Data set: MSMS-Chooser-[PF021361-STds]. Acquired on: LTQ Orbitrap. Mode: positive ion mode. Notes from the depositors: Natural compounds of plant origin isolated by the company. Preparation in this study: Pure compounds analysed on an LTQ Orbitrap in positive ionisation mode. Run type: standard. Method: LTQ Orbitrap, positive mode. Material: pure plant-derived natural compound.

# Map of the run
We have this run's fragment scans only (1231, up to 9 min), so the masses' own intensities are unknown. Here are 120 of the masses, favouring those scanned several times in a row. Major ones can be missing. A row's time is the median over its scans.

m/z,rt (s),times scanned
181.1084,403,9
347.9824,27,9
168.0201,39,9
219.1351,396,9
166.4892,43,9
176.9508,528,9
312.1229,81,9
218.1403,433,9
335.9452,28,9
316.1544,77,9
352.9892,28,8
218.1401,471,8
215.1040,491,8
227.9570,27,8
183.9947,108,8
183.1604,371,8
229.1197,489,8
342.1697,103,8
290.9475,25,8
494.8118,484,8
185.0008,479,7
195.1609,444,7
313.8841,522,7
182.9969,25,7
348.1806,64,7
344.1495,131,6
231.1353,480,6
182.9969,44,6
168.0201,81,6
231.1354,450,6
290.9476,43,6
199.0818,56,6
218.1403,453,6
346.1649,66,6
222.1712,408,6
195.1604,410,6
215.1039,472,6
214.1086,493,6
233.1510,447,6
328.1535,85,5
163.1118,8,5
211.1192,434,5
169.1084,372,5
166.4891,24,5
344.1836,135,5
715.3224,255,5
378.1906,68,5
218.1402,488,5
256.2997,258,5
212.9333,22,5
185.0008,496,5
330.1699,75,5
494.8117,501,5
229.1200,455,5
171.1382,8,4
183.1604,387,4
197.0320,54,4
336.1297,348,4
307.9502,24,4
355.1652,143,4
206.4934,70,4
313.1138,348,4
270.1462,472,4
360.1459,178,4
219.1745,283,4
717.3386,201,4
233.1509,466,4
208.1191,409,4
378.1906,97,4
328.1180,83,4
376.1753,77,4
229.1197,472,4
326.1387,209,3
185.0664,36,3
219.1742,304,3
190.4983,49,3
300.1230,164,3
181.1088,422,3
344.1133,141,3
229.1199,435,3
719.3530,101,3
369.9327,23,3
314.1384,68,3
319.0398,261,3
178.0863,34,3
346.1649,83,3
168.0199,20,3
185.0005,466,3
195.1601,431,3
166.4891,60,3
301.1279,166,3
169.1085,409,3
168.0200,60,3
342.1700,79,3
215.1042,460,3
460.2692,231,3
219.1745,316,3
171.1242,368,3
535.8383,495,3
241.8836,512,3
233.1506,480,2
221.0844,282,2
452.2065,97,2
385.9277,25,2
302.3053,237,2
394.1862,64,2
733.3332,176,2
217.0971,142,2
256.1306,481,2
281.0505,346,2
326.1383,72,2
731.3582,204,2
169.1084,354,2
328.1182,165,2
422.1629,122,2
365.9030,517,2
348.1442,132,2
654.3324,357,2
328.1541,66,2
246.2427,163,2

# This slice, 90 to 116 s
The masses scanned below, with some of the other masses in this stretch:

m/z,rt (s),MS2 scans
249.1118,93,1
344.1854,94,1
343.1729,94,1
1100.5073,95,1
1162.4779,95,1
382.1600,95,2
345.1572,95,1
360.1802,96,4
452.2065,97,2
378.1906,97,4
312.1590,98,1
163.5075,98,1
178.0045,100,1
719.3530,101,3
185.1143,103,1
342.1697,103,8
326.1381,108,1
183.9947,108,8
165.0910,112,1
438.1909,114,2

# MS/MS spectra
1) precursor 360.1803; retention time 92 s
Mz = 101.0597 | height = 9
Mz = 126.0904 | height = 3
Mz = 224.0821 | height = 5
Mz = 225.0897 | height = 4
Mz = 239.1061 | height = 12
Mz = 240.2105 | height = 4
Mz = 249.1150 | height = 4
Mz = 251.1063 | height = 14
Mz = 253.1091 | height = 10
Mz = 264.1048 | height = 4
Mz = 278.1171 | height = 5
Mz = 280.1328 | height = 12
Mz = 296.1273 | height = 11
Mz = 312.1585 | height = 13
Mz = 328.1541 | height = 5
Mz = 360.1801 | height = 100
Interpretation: Precursor loses CH4O to 328.1541. C20H26NO5+; most likely C20H25NO5 as [M+H]+. No structure assigned. A better scan would help confirm this.

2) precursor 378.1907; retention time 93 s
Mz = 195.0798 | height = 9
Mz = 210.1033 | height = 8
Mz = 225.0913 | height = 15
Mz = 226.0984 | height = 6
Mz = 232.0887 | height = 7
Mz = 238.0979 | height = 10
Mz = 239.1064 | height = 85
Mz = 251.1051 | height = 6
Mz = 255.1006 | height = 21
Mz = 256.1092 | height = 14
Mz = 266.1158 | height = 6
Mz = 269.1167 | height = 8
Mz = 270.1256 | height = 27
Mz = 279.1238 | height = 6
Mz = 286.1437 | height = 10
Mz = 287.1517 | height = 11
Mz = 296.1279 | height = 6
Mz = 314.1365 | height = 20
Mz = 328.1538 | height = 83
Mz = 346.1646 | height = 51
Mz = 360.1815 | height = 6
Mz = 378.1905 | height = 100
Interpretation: Reads as metal adduct ion.

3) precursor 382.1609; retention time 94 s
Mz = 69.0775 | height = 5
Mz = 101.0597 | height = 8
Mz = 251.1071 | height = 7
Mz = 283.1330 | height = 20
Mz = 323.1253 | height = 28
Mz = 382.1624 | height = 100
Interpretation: C20H25NNaO5+; most likely C20H25NO5 as [M+Na]+. No structure assigned. This ion alone may not settle the call.

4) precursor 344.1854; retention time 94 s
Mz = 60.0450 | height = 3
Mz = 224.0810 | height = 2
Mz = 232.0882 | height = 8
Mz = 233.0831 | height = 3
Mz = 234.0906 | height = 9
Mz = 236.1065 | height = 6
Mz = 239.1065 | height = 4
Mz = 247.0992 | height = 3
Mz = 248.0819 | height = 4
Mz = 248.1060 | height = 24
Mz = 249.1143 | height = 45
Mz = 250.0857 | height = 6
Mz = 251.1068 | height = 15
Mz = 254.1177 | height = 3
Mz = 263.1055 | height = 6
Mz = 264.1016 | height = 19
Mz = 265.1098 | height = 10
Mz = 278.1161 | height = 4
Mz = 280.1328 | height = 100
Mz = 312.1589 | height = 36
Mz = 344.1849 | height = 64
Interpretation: The ion is C20H26NO4+.

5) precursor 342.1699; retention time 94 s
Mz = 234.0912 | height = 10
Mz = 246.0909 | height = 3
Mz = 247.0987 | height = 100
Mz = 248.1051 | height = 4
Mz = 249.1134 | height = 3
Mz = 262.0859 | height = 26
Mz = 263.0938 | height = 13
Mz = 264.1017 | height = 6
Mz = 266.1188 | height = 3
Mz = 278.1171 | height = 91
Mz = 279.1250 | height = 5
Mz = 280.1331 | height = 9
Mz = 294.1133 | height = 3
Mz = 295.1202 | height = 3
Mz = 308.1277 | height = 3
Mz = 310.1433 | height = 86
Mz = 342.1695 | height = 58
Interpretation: Fragments: 310.1433 C19H20NO3+, 280.1331 C18H18NO2+, 278.1171 C18H16NO2+, 262.0859 C17H12NO2+. The ion is C20H24NO4+.

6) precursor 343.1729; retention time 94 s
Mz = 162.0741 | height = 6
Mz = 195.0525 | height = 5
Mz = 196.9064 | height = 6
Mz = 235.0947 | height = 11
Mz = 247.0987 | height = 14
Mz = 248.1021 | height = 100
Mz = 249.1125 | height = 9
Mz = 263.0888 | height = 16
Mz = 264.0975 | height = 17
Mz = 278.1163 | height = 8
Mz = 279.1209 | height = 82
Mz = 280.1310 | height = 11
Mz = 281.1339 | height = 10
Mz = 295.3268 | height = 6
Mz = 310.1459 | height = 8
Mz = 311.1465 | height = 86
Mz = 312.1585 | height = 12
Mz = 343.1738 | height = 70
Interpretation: Precursor loses CH4O to 311.1465. The ion is C20H24NO4+. The selected precursor is its M+1 isotope peak.

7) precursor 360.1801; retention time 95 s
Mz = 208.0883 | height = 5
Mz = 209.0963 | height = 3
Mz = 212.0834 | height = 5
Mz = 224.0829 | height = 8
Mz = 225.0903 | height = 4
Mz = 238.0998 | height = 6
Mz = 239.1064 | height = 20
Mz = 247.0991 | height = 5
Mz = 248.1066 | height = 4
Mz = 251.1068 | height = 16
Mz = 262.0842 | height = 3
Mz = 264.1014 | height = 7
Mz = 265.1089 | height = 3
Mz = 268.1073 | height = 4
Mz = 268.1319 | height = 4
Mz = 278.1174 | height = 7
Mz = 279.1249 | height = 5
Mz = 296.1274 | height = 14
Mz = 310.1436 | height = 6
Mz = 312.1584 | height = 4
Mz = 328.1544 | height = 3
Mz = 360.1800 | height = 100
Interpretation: C20H26NO5+; most likely C20H25NO5 as [M+H]+. No structure assigned.

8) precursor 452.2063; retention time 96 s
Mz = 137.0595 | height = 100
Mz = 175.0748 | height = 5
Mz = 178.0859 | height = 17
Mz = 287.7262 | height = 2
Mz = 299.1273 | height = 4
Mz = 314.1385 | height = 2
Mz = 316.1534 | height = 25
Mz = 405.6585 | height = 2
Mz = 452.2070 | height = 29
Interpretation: Ranked ion formulas (unconfirmed): C26H30NO6+ 0.41. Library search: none.

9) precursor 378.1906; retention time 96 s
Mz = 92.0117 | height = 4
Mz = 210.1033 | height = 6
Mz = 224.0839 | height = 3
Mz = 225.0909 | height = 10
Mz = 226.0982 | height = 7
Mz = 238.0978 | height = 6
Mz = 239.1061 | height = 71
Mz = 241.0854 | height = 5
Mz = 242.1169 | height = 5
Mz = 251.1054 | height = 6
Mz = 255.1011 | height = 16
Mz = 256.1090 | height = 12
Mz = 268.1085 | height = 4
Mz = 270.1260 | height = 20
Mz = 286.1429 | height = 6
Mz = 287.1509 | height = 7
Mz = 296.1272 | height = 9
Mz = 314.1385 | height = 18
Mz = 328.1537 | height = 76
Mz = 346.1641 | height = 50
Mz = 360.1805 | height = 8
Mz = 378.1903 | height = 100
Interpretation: Reads as metal adduct ion.

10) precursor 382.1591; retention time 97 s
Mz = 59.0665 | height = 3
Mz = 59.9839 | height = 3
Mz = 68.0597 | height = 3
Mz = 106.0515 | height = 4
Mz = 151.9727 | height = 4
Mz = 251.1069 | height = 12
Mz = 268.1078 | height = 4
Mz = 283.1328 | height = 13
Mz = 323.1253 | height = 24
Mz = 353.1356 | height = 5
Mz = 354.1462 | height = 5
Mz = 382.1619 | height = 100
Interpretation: C20H25NNaO5+; most likely C20H25NO5 as [M+Na]+. No structure assigned. This ion alone may not settle the call.

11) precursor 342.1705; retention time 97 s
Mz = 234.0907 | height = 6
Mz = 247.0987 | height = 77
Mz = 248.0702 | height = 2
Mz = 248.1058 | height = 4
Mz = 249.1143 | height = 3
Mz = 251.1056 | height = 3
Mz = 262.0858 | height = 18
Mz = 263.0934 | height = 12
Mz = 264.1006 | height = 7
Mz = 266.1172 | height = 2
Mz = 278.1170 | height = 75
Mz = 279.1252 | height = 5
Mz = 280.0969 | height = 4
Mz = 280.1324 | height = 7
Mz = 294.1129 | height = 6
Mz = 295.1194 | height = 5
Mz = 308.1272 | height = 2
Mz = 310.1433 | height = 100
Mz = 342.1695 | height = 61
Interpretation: Assigned product ions: 310.1433 C19H20NO3+, 278.1170 C18H16NO2+, 262.0858 C17H12NO2+, 247.0987 C14H15O4+. The ion is C20H24NO4+.

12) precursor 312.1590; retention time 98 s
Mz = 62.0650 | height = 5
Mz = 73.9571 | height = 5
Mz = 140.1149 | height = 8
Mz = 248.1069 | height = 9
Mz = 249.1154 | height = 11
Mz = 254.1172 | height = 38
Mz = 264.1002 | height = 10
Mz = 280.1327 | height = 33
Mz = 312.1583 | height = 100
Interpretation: Precursor loses CH4O to 280.1327. Assigned ions: 280.1327 C18H18NO2+, 264.1002 C17H14NO2+, 254.1172 C16H16NO2+, 248.1069 C17H14NO+. Ion formula probably C19H22NO3+.

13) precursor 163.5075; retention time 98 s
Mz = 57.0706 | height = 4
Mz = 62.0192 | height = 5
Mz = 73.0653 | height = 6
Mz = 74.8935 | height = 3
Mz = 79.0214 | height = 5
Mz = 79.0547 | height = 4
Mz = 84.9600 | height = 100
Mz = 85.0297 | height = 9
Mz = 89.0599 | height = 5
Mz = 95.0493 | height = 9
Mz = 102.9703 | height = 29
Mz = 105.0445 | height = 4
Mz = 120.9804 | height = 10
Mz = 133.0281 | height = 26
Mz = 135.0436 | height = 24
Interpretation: No confident formula. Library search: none.

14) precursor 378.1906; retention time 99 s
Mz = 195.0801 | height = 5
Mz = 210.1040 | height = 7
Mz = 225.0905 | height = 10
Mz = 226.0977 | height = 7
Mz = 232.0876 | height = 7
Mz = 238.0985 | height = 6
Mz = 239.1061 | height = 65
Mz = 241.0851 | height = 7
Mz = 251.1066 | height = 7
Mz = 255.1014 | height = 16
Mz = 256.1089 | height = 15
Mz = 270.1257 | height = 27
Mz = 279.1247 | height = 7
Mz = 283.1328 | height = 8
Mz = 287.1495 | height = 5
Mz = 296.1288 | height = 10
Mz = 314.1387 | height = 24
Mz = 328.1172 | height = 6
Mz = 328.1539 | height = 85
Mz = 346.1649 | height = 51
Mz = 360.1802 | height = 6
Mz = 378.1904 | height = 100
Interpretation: Reads as metal adduct ion.

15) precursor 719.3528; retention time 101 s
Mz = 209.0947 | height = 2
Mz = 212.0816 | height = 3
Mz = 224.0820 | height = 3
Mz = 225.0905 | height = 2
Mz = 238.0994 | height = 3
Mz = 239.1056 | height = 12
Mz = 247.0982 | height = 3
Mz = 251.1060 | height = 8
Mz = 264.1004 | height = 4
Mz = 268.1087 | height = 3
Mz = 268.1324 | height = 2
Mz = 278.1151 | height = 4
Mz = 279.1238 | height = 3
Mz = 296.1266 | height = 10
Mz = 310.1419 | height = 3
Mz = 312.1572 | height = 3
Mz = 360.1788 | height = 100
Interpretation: The ion at 360.1788 would be the monomer if this is a proton-bound dimer. Ranked ion formulas (unconfirmed): C34H55O16+ 0.09. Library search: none.

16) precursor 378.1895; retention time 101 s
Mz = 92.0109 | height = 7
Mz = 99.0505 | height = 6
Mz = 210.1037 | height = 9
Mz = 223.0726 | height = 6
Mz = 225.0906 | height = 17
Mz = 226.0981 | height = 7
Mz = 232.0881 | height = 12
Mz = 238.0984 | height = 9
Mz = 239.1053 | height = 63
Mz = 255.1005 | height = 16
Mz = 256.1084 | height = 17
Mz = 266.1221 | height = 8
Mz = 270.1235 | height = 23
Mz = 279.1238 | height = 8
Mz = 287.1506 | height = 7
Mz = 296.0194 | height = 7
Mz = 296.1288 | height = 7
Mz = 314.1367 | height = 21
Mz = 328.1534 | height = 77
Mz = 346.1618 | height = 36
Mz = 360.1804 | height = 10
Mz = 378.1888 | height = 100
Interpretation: Reads as metal adduct ion.

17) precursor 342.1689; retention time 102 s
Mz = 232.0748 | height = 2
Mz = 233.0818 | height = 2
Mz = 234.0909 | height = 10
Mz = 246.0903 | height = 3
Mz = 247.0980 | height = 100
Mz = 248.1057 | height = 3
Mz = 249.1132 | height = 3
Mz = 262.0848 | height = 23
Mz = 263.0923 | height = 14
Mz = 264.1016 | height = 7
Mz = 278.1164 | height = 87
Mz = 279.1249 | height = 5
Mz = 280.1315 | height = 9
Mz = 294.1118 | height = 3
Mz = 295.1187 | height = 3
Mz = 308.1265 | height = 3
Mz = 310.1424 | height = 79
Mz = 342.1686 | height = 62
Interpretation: Assigned product ions: 310.1424 C19H20NO3+, 280.1315 C18H18NO2+, 278.1164 C18H16NO2+, 264.1016 C17H14NO2+, 262.0848 C17H12NO2+, 247.0980 C14H15O4+. The ion is C20H24NO4+.

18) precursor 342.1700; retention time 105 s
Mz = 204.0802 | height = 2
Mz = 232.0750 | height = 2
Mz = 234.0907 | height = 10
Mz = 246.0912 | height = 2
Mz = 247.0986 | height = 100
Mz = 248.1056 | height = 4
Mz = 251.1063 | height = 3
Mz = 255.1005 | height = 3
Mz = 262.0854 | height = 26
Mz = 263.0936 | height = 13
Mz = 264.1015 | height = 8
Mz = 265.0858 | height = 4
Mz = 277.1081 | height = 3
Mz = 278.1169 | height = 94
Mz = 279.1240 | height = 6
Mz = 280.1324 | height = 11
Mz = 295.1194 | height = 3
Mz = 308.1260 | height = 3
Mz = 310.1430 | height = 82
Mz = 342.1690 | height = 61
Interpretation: The ion is C20H24NO4+.

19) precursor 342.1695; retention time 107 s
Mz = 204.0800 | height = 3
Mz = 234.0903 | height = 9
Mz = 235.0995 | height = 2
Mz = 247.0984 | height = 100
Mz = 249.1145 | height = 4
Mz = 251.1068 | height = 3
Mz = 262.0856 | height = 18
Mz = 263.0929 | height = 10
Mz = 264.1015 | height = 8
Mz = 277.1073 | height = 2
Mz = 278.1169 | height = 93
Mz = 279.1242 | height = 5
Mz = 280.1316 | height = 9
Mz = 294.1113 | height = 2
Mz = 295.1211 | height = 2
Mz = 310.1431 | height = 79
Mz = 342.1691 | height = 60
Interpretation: The ion is C20H24NO4+.

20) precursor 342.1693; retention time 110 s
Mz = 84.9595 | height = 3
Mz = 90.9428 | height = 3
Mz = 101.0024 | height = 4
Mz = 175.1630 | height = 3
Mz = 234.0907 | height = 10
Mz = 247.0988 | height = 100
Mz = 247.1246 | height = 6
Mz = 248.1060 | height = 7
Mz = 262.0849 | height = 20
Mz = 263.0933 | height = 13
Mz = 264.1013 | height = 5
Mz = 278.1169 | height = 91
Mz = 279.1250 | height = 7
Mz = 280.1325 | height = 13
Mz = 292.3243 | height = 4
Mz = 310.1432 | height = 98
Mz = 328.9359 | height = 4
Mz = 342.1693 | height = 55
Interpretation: Fragment formulas: 310.1432 C19H20NO3+, 280.1325 C18H18NO2+, 278.1169 C18H16NO2+, 264.1013 C17H14NO2+, 262.0849 C17H12NO2+, 248.1060 C17H14NO+. The ion is C20H24NO4+.

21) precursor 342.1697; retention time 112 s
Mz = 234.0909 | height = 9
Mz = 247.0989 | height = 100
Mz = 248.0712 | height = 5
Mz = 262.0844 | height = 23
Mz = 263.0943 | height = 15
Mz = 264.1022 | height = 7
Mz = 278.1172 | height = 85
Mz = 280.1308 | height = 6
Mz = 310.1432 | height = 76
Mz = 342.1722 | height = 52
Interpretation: Peaks explained: 310.1432 C19H20NO3+, 280.1308 C18H18NO2+, 278.1172 C18H16NO2+, 264.1022 C17H14NO2+, 262.0844 C17H12NO2+. The ion is C20H24NO4+.

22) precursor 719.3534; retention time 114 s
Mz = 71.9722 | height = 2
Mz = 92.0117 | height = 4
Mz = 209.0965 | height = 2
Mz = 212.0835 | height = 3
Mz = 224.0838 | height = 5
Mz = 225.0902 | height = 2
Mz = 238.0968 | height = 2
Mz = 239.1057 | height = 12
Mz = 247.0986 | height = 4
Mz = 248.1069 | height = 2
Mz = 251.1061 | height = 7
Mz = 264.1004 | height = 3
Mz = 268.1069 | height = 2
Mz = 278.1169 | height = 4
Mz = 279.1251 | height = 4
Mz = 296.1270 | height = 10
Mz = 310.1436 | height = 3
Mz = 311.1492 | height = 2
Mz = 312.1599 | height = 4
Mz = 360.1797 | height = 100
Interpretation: The ion at 360.1797 would be the monomer if this is a proton-bound dimer. Ranked ion formulas (unconfirmed): C34H55O16+ 0.10. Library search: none.

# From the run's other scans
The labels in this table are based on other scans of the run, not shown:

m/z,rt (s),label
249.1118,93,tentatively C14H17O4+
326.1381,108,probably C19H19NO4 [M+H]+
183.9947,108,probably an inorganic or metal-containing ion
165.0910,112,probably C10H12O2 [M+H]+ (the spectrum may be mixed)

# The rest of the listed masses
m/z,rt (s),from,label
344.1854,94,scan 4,C20H26NO4+
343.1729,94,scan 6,perhaps an isotope peak of C20H24NO4+
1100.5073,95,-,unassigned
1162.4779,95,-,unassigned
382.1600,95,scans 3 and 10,probably C20H25NO5 [M+Na]+
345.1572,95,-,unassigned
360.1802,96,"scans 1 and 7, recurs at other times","probably C20H25NO5 [M+H]+ (perhaps background, or a peak's tail)"
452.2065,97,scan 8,unassigned
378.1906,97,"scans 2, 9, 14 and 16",probably a metal adduct ion
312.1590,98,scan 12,tentatively C19H22NO3+
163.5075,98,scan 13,unassigned
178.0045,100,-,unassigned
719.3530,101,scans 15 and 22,unassigned
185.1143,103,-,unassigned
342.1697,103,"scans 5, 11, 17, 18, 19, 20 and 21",C20H24NO4+
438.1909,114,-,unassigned